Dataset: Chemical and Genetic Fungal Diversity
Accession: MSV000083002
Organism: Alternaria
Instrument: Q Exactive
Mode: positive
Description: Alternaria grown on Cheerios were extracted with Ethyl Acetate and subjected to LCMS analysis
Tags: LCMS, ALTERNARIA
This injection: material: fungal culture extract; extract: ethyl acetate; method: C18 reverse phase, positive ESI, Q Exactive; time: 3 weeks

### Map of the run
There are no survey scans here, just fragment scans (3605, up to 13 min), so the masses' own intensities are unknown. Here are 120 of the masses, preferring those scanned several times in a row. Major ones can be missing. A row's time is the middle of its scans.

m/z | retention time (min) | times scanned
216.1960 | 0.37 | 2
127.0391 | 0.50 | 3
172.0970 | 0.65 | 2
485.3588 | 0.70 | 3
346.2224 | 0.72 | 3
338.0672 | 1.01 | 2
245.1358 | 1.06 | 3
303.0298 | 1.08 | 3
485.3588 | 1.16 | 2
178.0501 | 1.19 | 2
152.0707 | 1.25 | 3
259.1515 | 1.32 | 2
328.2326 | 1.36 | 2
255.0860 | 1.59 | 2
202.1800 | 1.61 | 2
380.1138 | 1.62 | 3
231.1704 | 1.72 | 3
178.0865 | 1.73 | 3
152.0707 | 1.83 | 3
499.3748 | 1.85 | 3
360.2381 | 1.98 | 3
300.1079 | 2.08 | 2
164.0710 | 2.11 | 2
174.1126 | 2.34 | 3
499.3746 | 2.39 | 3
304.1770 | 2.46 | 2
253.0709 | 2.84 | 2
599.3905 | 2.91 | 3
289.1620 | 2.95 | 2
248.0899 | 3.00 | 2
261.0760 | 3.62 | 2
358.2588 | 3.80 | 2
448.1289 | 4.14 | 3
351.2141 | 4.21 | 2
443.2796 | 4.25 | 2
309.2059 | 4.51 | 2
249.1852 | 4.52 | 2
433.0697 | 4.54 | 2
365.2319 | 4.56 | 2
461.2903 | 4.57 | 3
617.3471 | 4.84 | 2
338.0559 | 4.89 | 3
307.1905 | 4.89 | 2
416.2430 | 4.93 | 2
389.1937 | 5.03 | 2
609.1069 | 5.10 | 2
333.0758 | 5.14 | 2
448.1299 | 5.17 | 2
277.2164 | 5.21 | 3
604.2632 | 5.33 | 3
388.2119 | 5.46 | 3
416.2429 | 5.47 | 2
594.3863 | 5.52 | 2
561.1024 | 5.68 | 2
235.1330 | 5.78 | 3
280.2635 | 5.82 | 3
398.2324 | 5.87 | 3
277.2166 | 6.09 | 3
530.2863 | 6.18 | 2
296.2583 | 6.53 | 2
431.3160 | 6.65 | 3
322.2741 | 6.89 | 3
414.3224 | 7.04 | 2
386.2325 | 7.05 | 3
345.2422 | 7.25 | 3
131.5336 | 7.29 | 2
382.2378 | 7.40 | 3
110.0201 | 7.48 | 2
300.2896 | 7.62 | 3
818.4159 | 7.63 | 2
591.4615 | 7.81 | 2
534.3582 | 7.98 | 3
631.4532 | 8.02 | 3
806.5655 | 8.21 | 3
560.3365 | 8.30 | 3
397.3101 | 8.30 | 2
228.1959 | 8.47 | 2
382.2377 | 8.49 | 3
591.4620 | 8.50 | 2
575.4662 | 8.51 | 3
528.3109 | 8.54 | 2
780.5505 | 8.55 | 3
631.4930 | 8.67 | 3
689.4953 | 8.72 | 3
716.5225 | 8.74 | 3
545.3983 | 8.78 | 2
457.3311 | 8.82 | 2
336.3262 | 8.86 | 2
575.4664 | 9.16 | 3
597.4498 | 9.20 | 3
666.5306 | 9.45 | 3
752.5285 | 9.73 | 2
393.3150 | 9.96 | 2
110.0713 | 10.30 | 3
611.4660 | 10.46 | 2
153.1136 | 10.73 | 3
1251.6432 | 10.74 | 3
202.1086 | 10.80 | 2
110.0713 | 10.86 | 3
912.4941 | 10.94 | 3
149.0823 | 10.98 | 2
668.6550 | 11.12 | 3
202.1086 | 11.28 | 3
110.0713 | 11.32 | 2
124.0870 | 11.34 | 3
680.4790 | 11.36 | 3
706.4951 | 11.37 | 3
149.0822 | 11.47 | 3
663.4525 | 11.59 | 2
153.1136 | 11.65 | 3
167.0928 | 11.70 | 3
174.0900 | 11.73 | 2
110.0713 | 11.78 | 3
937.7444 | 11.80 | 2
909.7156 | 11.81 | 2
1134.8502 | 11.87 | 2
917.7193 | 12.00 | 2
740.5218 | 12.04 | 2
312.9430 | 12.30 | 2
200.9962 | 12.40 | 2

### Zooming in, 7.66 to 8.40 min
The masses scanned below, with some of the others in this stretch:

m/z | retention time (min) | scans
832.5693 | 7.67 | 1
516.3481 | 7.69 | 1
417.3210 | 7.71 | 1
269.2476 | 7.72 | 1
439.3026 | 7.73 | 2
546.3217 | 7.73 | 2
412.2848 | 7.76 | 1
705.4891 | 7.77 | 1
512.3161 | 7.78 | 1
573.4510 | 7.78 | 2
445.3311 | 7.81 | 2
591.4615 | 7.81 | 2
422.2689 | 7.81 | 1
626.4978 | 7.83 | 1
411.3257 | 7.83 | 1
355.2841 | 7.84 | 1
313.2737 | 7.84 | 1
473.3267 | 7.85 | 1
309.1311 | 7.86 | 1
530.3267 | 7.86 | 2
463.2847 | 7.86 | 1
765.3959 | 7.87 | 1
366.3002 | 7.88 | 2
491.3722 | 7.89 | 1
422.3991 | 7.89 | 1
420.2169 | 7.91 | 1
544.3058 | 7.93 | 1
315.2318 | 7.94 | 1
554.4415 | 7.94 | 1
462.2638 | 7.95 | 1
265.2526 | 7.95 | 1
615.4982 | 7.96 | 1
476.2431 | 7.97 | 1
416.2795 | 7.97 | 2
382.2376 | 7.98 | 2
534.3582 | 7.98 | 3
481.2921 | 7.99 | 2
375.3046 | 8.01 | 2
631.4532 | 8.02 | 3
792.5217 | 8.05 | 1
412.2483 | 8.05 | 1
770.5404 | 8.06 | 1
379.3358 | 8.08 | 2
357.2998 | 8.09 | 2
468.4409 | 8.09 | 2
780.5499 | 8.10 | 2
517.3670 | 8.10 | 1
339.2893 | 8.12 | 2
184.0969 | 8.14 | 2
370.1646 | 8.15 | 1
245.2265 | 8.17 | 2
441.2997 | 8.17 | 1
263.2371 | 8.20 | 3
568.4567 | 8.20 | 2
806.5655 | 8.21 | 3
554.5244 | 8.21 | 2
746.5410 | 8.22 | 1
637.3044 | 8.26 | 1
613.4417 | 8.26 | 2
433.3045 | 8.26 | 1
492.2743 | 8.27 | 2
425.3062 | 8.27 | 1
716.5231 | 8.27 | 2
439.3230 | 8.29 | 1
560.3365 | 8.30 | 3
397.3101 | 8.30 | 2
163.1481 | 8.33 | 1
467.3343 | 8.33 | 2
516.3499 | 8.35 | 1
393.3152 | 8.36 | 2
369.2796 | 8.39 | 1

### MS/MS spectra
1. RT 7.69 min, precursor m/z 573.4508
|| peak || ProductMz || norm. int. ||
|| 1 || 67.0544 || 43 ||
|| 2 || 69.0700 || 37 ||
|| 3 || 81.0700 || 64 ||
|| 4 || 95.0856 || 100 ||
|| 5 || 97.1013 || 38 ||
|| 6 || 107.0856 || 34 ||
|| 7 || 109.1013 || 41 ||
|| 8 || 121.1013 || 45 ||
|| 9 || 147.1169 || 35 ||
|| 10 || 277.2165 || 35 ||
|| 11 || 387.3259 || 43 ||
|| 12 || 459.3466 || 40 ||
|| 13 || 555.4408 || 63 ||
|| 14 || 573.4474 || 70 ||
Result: Composition C36H61O5+; not identified further. A better scan would help confirm this. Estimated probability 0.94.
Peaks: 573.4474 = precursor | 555.4408 = C36H59O4+ (H2O lost) | 459.3466 = C29H47O4+ | 387.3259 = C26H43O2+ | 277.2165 = C18H29O2+ | 147.1169 = C11H15+ | 109.1013 = C8H13+ | 107.0856 = C8H11+ | 97.1013 = C7H13+ | 95.0856 = C7H11+ | 81.0700 = C6H9+ | 69.0700 = C5H9+ | 67.0544 = C5H7+

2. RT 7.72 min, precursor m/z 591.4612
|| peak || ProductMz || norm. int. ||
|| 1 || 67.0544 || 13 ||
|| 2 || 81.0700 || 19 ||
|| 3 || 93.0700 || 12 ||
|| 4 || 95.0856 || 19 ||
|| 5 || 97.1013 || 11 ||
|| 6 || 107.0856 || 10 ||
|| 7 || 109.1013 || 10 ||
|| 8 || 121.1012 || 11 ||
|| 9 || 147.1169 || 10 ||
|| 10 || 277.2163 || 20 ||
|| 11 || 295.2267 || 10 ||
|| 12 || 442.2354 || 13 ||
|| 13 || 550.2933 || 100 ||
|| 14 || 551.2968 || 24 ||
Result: Composition C36H63O6+; not identified further. Estimated probability 0.99.
Peaks: 295.2267 = C18H31O3+ | 277.2163 = C18H29O2+ | 147.1169 = C11H15+ | 109.1013 = C8H13+ | 107.0856 = C8H11+ | 97.1013 = C7H13+ | 95.0856 = C7H11+ | 93.0700 = C7H9+ | 81.0700 = C6H9+ | 67.0544 = C5H7+

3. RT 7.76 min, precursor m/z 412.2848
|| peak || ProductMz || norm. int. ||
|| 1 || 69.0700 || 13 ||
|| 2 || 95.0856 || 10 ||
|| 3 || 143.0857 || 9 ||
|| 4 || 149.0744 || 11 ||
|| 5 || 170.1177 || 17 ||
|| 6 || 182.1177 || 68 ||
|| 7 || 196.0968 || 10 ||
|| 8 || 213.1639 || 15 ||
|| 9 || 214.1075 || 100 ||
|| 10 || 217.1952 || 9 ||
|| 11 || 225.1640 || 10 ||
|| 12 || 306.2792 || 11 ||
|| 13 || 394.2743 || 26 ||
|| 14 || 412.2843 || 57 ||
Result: Composition C26H38NO3+; not identified further. Estimated probability 0.99.
Peaks: 412.2843 = precursor | 394.2743 = C26H36NO2+ (H2O lost) | 225.1640 = C17H21+ | 217.1952 = C16H25+ | 213.1639 = C16H21+ | 196.0968 = C10H14NO3+ | 182.1177 = C10H16NO2+ | 170.1177 = C9H16NO2+ | 143.0857 = C11H11+ | 95.0856 = C7H11+ | 69.0700 = C5H9+

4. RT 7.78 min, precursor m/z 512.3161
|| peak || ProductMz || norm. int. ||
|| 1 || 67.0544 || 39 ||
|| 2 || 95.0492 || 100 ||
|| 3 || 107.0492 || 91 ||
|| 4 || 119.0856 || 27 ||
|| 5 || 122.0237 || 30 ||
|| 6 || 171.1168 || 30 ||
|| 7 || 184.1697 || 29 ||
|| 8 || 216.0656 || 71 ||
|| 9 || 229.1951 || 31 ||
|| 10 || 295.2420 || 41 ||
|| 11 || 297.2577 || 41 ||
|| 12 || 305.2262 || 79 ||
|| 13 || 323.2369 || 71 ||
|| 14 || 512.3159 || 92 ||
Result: Likely formula C34H41NO3 ([M+H]+, ion C34H42NO3+). Estimated probability 0.74.
Peaks: 512.3159 = precursor | 323.2369 = C23H31O+ | 305.2262 = C23H29+ | 297.2577 = C22H33+ | 295.2420 = C22H31+ | 229.1951 = C17H25+ | 216.0656 = C12H10NO3+ | 184.1697 = C11H22NO+ | 171.1168 = C13H15+ | 122.0237 = C6H4NO2+ | 119.0856 = C9H11+ | 107.0492 = C7H7O+ | 95.0492 = C6H7O+ | 67.0544 = C5H7+

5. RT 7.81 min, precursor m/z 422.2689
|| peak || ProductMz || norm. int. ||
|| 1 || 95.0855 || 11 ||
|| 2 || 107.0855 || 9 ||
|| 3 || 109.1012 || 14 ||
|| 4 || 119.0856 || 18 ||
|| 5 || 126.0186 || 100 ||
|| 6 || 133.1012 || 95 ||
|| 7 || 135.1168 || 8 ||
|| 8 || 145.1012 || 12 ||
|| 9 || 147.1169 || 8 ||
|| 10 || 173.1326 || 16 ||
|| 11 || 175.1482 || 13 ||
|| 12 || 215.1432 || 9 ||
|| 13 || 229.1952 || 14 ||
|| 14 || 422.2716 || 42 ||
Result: Composition C27H36NO3+; not identified further. Estimated probability 0.95.
Peaks: 422.2716 = precursor | 229.1952 = C17H25+ | 215.1432 = C15H19O+ | 175.1482 = C13H19+ | 173.1326 = C13H17+ | 147.1169 = C11H15+ | 145.1012 = C11H13+ | 135.1168 = C10H15+ | 133.1012 = C10H13+ | 126.0186 = C5H4NO3+ | 119.0856 = C9H11+ | 109.1012 = C8H13+ | 107.0855 = C8H11+ | 95.0855 = C7H11+

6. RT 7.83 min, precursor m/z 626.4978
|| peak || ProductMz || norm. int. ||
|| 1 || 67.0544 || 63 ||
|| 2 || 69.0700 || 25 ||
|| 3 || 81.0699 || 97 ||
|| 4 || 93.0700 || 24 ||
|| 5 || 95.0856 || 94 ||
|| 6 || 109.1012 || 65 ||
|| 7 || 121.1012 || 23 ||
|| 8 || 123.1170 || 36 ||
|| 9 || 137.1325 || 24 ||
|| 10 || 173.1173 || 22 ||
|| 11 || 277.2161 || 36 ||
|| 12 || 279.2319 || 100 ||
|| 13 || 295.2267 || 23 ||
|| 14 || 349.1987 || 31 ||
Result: Likely formula C36H64O7 ([M+NH4]+, ion C36H68NO7+). Estimated probability 0.93. Class: Fatty Acyls.
Peaks: 295.2267 = C18H31O3+ | 279.2319 = C18H31O2+ | 277.2161 = C18H29O2+ | 173.1173 = C9H17O3+ | 137.1325 = C10H17+ | 123.1170 = C9H15+ | 109.1012 = C8H13+ | 95.0856 = C7H11+ | 93.0700 = C7H9+ | 81.0699 = C6H9+ | 69.0700 = C5H9+ | 67.0544 = C5H7+

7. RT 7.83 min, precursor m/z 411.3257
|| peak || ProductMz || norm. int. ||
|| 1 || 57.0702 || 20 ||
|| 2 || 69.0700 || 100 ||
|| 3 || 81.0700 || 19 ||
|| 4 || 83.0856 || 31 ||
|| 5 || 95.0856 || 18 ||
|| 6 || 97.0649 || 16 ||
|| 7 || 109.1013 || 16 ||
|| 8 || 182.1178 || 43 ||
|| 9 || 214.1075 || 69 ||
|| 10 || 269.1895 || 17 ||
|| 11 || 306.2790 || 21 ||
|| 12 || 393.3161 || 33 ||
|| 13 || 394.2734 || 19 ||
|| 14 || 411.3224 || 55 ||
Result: Neutral losses: H2O to 393.3161. Low-mass fragments fit 109.1013 C8H13+, 97.0649 C6H9O+, 95.0856 C7H11+, 83.0856 C6H11+, 81.0700 C6H9+, 69.0700 C5H9+, 57.0702 C4H9+.

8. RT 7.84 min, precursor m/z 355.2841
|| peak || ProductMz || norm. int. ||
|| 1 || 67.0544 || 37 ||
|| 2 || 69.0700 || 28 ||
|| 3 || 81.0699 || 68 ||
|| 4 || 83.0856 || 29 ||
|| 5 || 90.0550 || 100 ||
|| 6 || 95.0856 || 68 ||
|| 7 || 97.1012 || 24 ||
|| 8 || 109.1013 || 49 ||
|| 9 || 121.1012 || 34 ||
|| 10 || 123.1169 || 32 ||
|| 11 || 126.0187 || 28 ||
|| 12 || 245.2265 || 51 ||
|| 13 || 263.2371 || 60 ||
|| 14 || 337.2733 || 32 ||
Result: Composition C21H39O4+; not identified further. Estimated probability 1.00.
Peaks: 337.2733 = C21H37O3+ (H2O lost) | 263.2371 = C18H31O+ (C3H8O3 lost) | 245.2265 = C18H29+ | 123.1169 = C9H15+ | 109.1013 = C8H13+ | 97.1012 = C7H13+ | 95.0856 = C7H11+ | 83.0856 = C6H11+ | 81.0699 = C6H9+ | 69.0700 = C5H9+ | 67.0544 = C5H7+

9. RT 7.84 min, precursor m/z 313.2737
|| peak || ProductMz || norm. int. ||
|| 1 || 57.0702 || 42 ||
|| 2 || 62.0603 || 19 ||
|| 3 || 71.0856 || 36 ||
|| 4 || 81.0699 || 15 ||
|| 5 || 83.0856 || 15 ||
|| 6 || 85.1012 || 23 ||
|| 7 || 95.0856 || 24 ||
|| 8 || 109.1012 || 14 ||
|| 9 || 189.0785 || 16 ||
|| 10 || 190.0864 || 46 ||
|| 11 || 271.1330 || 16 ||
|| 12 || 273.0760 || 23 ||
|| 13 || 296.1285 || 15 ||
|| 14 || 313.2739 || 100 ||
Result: Composition C19H37O3+; not identified further. Estimated probability 1.00.
Peaks: 313.2739 = precursor | 109.1012 = C8H13+ | 95.0856 = C7H11+ | 85.1012 = C6H13+ | 83.0856 = C6H11+ | 81.0699 = C6H9+ | 71.0856 = C5H11+ | 57.0702 = C4H9+

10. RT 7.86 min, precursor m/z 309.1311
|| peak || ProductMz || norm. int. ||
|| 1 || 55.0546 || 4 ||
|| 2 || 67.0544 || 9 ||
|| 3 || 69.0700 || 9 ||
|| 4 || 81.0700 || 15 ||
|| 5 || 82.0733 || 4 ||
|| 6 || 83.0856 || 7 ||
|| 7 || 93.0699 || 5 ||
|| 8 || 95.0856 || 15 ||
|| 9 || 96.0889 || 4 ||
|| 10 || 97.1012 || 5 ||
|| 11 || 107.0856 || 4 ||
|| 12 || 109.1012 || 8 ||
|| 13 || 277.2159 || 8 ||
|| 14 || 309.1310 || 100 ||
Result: Likely formula C14H22O6 ([M+Na]+, ion C14H22NaO6+). Estimated probability 0.76.
Peaks: 309.1310 = precursor | 109.1012 = C8H13+ | 107.0856 = C8H11+ | 97.1012 = C7H13+ | 95.0856 = C7H11+ | 93.0699 = C7H9+ | 83.0856 = C6H11+ | 81.0700 = C6H9+ | 69.0700 = C5H9+ | 67.0544 = C5H7+ | 55.0546 = C4H7+

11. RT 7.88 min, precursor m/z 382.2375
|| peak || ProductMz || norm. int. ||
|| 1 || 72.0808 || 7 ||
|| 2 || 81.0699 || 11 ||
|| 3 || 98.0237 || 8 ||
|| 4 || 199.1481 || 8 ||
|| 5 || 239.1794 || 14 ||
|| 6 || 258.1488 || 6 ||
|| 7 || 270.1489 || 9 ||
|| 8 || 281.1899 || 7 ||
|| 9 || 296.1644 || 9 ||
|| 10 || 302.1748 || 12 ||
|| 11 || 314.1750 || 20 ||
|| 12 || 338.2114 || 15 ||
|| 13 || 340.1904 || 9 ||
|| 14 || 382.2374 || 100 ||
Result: Composition C24H32NO3+; not identified further. Estimated probability 1.00.
Peaks: 382.2374 = precursor | 340.1904 = C21H26NO3+ (C3H6 lost) | 338.2114 = C22H28NO2+ (C2H4O lost) | 314.1750 = C19H24NO3+ (C5H8 lost) | 302.1748 = C18H24NO3+ (C6H8 lost) | 296.1644 = C19H22NO2+ (C5H10O lost) | 281.1899 = C20H25O+ | 270.1489 = C17H20NO2+ | 258.1488 = C16H20NO2+ | 239.1794 = C18H23+ | 199.1481 = C15H19+ | 98.0237 = C4H4NO2+ | 81.0699 = C6H9+ | 72.0808 = C4H10N+

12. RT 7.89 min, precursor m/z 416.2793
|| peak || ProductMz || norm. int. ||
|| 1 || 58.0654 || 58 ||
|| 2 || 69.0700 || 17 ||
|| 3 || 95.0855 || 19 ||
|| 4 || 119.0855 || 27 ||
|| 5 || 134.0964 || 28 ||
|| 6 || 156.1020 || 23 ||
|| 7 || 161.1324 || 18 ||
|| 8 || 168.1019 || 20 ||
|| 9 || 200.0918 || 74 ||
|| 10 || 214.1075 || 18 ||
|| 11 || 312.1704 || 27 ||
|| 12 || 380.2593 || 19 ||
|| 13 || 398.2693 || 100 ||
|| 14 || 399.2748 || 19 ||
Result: Likely formula C25H37NO4 ([M+H]+, ion C25H38NO4+). Estimated probability 0.97.
Candidates for C25H37NO4 [M+H]+, with the chance of each: 0.28 CC1CC(C)C2C(C=CC(C3(C)OC3C)C2C(=O)C2=C(O)C(C(C)C)N(C)C2=O)C1 | 0.72 other
Peaks: 398.2693 = C25H36NO3+ (H2O lost) | 380.2593 = C25H34NO2+ (2 H2O lost) | 214.1075 = C10H16NO4+ | 200.0918 = C9H14NO4+ | 168.1019 = C9H14NO2+ | 161.1324 = C12H17+ | 156.1020 = C8H14NO2+ | 134.0964 = C9H12N+ | 119.0855 = C9H11+ | 95.0855 = C7H11+ | 69.0700 = C5H9+ | 58.0654 = C3H8N+

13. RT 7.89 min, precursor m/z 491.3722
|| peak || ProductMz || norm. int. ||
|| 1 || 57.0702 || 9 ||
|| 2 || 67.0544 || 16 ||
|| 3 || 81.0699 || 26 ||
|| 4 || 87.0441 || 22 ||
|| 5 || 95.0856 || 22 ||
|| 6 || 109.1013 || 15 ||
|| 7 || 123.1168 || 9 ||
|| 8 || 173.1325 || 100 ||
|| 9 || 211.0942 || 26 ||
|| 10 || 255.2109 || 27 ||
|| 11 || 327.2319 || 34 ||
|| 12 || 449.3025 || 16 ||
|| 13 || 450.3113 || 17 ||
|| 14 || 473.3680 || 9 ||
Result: Composition C30H51O5+; not identified further. Estimated probability 1.00.
Peaks: 255.2109 = C19H27+ | 173.1325 = C13H17+ | 123.1168 = C9H15+ | 109.1013 = C8H13+ | 95.0856 = C7H11+ | 87.0441 = C4H7O2+ | 81.0699 = C6H9+ | 67.0544 = C5H7+ | 57.0702 = C4H9+

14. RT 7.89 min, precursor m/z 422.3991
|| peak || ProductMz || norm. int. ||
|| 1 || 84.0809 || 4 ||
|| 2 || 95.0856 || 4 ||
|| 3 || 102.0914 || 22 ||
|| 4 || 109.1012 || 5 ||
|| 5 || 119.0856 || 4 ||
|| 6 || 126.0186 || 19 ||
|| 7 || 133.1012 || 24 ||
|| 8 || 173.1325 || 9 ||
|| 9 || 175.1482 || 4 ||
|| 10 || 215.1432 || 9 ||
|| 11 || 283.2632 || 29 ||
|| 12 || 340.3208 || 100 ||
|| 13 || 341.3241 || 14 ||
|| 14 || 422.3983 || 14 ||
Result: Composition C27H52NO2+; not identified further. Estimated probability 0.96.
Peaks: 422.3983 = precursor | 340.3208 = C21H42NO2+ (C6H10 lost) | 283.2632 = C18H35O2+ | 173.1325 = C13H17+ | 133.1012 = C10H13+ | 109.1012 = C8H13+ | 102.0914 = C5H12NO+ | 84.0809 = C5H10N+

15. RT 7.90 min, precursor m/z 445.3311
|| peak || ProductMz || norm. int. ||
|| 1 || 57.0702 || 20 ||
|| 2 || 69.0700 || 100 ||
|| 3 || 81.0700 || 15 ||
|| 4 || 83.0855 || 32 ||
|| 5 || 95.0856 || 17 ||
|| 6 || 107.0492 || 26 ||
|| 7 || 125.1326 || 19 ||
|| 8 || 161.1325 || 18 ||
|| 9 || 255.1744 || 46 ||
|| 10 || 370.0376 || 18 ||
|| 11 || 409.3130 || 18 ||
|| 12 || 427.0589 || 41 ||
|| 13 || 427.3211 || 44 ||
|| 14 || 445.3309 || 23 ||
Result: Composition C28H45O4+; not identified further. Estimated probability 1.00.
Peaks: 445.3309 = precursor | 427.3211 = C28H43O3+ (H2O lost) | 255.1744 = C18H23O+ | 161.1325 = C12H17+ | 125.1326 = C9H17+ | 107.0492 = C7H7O+ | 95.0856 = C7H11+ | 83.0855 = C6H11+ | 81.0700 = C6H9+ | 69.0700 = C5H9+ | 57.0702 = C4H9+

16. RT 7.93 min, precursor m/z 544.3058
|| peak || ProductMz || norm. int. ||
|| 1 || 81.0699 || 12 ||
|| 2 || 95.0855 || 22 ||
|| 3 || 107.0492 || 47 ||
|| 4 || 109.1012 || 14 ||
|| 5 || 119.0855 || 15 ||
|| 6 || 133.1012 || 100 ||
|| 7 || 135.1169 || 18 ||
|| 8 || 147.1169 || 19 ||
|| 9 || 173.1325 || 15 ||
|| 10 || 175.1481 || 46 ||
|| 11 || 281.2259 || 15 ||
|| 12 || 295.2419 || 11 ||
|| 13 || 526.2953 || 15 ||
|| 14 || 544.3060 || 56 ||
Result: Likely formula C34H41NO5 ([M+H]+, ion C34H42NO5+). Estimated probability 0.92.
Candidates for C34H41NO5 [M+H]+, with the chance of each: 0.26 Phomapyrrolidone C, CC1=CC2(C)C(=C(C)C3C4CC(C)CC(C)C4C4Oc5ccc(cc5)CC5(O)N=C(O)C6(OC56)C(=O)C2C43)C1C | 0.05 CC1=CC2(C)C(=C(C)C3C4CC(CO)CC(C)C4C4Oc5ccc(cc5)CC5C(=O)NC(=O)C5C(=O)C2C43)C1C | 0.69 other
Peaks: 544.3060 = precursor | 526.2953 = C34H40NO4+ (H2O lost) | 295.2419 = C22H31+ | 281.2259 = C21H29+ | 175.1481 = C13H19+ | 173.1325 = C13H17+ | 147.1169 = C11H15+ | 135.1169 = C10H15+ | 133.1012 = C10H13+ | 119.0855 = C9H11+ | 109.1012 = C8H13+ | 107.0492 = C7H7O+ | 95.0855 = C7H11+ | 81.0699 = C6H9+

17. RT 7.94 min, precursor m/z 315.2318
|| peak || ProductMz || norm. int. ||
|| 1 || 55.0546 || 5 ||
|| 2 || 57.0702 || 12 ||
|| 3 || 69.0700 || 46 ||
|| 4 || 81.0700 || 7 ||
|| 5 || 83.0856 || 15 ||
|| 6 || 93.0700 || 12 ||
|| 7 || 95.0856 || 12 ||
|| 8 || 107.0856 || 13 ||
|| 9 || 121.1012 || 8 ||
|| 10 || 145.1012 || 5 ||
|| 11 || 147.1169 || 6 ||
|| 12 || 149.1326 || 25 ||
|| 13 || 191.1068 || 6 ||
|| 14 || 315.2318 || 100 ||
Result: Composition C21H31O2+; not identified further. Estimated probability 1.00.
Peaks: 315.2318 = precursor | 191.1068 = C12H15O2+ | 149.1326 = C11H17+ | 147.1169 = C11H15+ | 145.1012 = C11H13+ | 107.0856 = C8H11+ | 95.0856 = C7H11+ | 93.0700 = C7H9+ | 83.0856 = C6H11+ | 81.0700 = C6H9+ | 69.0700 = C5H9+ | 57.0702 = C4H9+ | 55.0546 = C4H7+

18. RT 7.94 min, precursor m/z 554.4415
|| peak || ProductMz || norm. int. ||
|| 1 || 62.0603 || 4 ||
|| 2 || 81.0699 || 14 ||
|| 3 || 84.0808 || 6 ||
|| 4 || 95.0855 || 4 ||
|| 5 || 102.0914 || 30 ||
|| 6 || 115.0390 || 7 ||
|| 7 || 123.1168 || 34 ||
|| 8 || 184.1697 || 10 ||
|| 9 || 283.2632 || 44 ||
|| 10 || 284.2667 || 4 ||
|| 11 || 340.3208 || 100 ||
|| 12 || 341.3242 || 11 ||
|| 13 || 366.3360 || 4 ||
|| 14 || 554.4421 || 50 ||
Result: Composition C32H60NO6+; not identified further. Estimated probability 0.96.
Peaks: 554.4421 = precursor | 366.3360 = C23H44NO2+ | 340.3208 = C21H42NO2+ | 283.2632 = C18H35O2+ | 184.1697 = C11H22NO+ | 123.1168 = C9H15+ | 115.0390 = C5H7O3+ | 102.0914 = C5H12NO+ | 95.0855 = C7H11+ | 84.0808 = C5H10N+ | 81.0699 = C6H9+

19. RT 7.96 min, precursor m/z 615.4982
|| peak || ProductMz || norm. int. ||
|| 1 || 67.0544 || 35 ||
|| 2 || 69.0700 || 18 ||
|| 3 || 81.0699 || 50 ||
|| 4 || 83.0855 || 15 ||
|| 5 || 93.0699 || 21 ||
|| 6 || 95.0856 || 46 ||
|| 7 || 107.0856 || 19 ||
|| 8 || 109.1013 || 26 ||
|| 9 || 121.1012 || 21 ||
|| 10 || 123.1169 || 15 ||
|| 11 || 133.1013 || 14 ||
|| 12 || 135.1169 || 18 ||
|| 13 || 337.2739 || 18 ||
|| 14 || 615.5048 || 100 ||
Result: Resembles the [M+H]+ spectrum of DG 36:6 (m/z 613.4827); the precursor differs by +H2. That gives C39H66O5 ([M+H]+). Reads as two more hydrogens (a reduced form). The link is tentative.
Peaks: 615.5048 = precursor | 337.2739 = C21H37O3+ | 135.1169 = C10H15+ | 133.1013 = C10H13+ | 123.1169 = C9H15+ | 109.1013 = C8H13+ | 107.0856 = C8H11+ | 95.0856 = C7H11+ | 93.0699 = C7H9+ | 83.0855 = C6H11+ | 81.0699 = C6H9+ | 69.0700 = C5H9+ | 67.0544 = C5H7+

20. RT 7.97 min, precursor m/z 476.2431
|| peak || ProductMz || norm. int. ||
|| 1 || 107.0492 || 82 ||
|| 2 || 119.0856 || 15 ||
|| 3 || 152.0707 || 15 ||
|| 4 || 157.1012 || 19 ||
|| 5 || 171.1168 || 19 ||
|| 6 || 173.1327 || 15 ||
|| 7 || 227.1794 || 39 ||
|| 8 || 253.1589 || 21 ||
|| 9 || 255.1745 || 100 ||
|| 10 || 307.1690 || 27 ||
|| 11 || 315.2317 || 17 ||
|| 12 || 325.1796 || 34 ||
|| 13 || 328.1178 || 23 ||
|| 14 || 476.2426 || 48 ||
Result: Composition C29H34NO5+; not identified further. Estimated probability 0.98.
Peaks: 476.2426 = precursor | 328.1178 = C18H18NO5+ | 325.1796 = C21H25O3+ | 307.1690 = C21H23O2+ | 255.1745 = C18H23O+ | 253.1589 = C18H21O+ | 227.1794 = C17H23+ | 173.1327 = C13H17+ | 171.1168 = C13H15+ | 157.1012 = C12H13+ | 152.0707 = C8H10NO2+ | 119.0856 = C9H11+ | 107.0492 = C7H7O+

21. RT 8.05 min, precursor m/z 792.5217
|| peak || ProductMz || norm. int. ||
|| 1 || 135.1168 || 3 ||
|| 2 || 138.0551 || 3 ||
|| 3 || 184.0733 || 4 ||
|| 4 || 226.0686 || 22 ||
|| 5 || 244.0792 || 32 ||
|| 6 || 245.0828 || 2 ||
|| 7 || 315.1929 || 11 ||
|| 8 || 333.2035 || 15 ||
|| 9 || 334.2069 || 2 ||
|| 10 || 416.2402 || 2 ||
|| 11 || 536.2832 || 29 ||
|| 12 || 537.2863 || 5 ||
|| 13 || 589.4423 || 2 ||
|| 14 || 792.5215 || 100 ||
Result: Low-mass fragments fit 138.0551 C7H8NO2+, 135.1168 C10H15+.

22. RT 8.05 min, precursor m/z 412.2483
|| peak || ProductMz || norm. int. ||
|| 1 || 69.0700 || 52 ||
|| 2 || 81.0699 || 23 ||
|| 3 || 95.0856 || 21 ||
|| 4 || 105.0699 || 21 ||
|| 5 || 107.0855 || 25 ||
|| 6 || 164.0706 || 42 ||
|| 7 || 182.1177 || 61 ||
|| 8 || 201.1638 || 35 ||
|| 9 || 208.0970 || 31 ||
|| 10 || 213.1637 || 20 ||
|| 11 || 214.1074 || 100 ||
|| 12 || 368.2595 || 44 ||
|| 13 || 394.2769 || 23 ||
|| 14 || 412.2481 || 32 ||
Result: Best ion formula, uncertain: C25H34NO4+. Estimated probability 0.86.
Peaks: 412.2481 = precursor | 368.2595 = C24H34NO2+ (CO2 lost) | 214.1074 = C10H16NO4+ | 213.1637 = C16H21+ | 208.0970 = C11H14NO3+ | 201.1638 = C15H21+ | 182.1177 = C10H16NO2+ | 164.0706 = C9H10NO2+ | 107.0855 = C8H11+ | 105.0699 = C8H9+ | 95.0856 = C7H11+ | 81.0699 = C6H9+ | 69.0700 = C5H9+

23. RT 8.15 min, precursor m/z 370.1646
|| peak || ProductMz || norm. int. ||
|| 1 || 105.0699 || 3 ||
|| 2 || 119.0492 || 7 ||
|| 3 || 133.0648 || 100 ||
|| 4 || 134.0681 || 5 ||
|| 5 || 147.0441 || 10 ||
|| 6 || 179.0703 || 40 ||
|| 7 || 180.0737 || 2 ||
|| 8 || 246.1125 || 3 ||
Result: Best ion formula, uncertain: C21H24NO5+. Estimated probability 0.78.
Peaks: 179.0703 = C10H11O3+ | 147.0441 = C9H7O2+ | 133.0648 = C9H9O+ | 119.0492 = C8H7O+

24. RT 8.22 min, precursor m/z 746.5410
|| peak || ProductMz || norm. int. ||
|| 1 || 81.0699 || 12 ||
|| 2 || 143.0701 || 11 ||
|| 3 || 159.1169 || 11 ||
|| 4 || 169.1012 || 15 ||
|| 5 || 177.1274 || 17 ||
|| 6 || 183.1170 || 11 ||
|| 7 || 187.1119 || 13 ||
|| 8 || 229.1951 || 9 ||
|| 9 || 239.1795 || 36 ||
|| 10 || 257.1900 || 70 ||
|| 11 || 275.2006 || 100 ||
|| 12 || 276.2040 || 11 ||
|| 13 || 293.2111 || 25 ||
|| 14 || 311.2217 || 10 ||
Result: Formula candidates: C40H76NO11+, score 0.78. Under C40H76NO11+: assigned ions: 311.2217 C18H31O4+, 293.2111 C18H29O3+, 275.2006 C18H27O2+, 257.1900 C18H25O+, 239.1795 C18H23+, 229.1951 C17H25+, 187.1119 C13H15O+, 183.1170 C14H15+, 177.1274 C12H17O+, 169.1012 C13H13+, 159.1169 C12H15+, 143.0701 C7H11O3+, 81.0699 C6H9+.

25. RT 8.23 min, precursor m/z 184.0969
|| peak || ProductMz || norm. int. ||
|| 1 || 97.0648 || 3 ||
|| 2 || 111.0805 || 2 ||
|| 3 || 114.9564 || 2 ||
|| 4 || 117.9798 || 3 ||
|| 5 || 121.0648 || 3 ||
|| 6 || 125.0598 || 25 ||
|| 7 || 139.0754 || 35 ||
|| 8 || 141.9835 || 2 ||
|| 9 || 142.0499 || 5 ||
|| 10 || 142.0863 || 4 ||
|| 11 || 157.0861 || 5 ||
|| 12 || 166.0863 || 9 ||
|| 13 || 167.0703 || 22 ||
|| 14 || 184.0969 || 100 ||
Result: Likely formula C9H13NO3 ([M+H]+, ion C9H14NO3+). Estimated probability 0.92.
Candidates for C9H13NO3 [M+H]+, with the chance of each: 0.15 3-Aipta, CC(=O)C1=C(O)C(C(C)C)NC1=O | 0.85 other
Peaks: 184.0969 = precursor | 167.0703 = C9H11O3+ (NH3 lost) | 166.0863 = C9H12NO2+ (H2O lost) | 157.0861 = C8H13O3+ (HCN lost) | 142.0863 = C7H12NO2+ (C2H2O lost) | 142.0499 = C6H8NO3+ (C3H6 lost) | 139.0754 = C8H11O2+ (CH3NO lost) | 125.0598 = C7H9O2+ (C2H5NO lost) | 121.0648 = C8H9O+ (CH5NO2 lost) | 111.0805 = C7H11O+ (C2H3NO2 lost) | 97.0648 = C6H9O+ (C3H5NO2 lost)

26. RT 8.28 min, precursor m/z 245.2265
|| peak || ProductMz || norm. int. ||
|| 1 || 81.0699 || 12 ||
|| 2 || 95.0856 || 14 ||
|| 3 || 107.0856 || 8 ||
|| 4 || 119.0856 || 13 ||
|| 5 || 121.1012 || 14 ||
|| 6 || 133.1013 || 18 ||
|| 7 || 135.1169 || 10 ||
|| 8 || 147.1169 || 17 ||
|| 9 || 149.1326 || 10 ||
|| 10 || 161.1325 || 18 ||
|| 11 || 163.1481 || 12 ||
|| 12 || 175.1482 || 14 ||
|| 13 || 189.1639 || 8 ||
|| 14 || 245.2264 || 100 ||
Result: Composition C18H29+; not identified further. Estimated probability 1.00.
Peaks: 245.2264 = precursor | 189.1639 = C14H21+ (C4H8 lost) | 175.1482 = C13H19+ (C5H10 lost) | 163.1481 = C12H19+ (C6H10 lost) | 161.1325 = C12H17+ (C6H12 lost) | 149.1326 = C11H17+ (C7H12 lost) | 147.1169 = C11H15+ (C7H14 lost) | 135.1169 = C10H15+ | 133.1013 = C10H13+ | 119.0856 = C9H11+ | 107.0856 = C8H11+ | 95.0856 = C7H11+ | 81.0699 = C6H9+

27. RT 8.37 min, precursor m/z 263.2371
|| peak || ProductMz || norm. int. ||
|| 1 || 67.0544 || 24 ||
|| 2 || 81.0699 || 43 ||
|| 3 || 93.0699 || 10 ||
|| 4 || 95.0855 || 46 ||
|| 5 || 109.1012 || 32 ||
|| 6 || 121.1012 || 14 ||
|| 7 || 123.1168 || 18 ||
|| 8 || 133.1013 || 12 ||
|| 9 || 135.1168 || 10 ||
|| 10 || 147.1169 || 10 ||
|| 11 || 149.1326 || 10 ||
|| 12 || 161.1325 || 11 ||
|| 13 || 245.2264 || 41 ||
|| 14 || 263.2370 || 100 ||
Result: Composition C18H31O+; not identified further. Estimated probability 1.00.
Peaks: 263.2370 = precursor | 245.2264 = C18H29+ (H2O lost) | 161.1325 = C12H17+ | 149.1326 = C11H17+ | 147.1169 = C11H15+ | 135.1168 = C10H15+ | 133.1013 = C10H13+ | 123.1168 = C9H15+ | 109.1012 = C8H13+ | 95.0855 = C7H11+ | 93.0699 = C7H9+ | 81.0699 = C6H9+ | 67.0544 = C5H7+

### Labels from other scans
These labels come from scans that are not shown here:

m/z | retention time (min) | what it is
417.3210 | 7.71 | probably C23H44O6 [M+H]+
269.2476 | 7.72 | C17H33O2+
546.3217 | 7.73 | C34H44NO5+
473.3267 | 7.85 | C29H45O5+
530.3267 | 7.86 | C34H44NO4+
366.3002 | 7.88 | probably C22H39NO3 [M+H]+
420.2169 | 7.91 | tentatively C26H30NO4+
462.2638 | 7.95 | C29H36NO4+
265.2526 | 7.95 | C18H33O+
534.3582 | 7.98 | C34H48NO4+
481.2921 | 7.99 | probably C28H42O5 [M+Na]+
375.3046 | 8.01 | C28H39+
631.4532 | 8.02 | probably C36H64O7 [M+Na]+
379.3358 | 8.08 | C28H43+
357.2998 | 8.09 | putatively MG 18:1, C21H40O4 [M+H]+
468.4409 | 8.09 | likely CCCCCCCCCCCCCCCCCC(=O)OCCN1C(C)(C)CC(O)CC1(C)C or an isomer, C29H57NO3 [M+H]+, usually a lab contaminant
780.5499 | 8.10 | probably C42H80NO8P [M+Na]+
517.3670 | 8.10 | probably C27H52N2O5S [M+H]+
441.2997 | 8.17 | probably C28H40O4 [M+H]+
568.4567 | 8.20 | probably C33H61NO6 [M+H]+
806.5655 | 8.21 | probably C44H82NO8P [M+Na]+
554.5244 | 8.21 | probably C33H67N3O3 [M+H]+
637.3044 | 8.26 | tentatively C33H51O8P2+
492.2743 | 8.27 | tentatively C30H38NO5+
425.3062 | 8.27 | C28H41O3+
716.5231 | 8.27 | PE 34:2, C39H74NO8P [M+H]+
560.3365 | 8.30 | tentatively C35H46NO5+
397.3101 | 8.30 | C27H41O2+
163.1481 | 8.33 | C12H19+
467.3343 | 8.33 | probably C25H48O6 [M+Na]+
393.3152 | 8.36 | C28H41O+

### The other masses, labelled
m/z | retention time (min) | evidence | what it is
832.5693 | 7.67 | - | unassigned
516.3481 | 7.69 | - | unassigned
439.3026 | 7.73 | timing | probably [M+Na]+ of the molecule that gives 417.3210 (C23H44O6)
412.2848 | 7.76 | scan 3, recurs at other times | C26H38NO3+ (perhaps background, or a peak's tail)
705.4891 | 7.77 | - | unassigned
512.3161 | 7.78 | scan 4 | probably C34H41NO3 [M+H]+
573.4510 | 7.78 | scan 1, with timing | probably [M+H-2H2O]+ of the molecule that gives 626.4978 (C36H64O7)
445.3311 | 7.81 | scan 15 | C28H45O4+
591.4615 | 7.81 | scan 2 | C36H63O6+
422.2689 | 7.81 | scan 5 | C27H36NO3+
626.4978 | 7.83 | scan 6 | probably C36H64O7 [M+NH4]+
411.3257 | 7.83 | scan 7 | unassigned
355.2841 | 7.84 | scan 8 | C21H39O4+
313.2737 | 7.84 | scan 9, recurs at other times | C19H37O3+ (perhaps background, or a peak's tail)
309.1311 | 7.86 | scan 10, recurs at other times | probably C14H22O6 [M+Na]+ (perhaps background, or a peak's tail)
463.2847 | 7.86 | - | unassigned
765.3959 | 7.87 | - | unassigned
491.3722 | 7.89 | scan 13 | C30H51O5+
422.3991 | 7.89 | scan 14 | C27H52NO2+
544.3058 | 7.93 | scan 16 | probably C34H41NO5 [M+H]+
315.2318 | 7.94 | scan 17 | C21H31O2+
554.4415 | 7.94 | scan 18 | C32H60NO6+
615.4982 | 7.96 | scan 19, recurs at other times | probably C39H66O5 [M+H]+ (perhaps background, or a peak's tail)
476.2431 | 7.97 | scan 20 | C29H34NO5+
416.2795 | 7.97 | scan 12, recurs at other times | probably C25H37NO4 [M+H]+ (perhaps background, or a peak's tail)
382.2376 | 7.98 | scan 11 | C24H32NO3+
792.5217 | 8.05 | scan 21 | unassigned
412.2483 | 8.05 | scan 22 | tentatively C25H34NO4+
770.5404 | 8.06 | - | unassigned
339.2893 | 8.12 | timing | probably [M+H-H2O]+ of the molecule that gives 357.2998 (putatively MG 18:1)
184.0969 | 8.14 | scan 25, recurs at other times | probably C9H13NO3 [M+H]+ (perhaps background, or a peak's tail)
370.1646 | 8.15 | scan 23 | tentatively C21H24NO5+
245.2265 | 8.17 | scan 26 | C18H29+
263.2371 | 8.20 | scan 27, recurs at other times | C18H31O+ (perhaps background, or a peak's tail)
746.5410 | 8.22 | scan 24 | unassigned
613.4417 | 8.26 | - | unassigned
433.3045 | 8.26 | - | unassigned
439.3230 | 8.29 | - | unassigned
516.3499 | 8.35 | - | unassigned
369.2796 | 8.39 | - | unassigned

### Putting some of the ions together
- At 7.71 min, 2 masses probably come from one molecule, C23H44O6: 417.3210 [M+H]+ and 439.3026 [M+Na]+.
- At 7.83 min, 2 masses probably come from one molecule, C36H64O7: 626.4978 [M+NH4]+ and 573.4510 [M+H-2H2O]+.
- At 8.09 min, 2 masses probably come from one molecule, putatively MG 18:1 (C21H40O4): 357.2998 [M+H]+ and 339.2893 [M+H-H2O]+.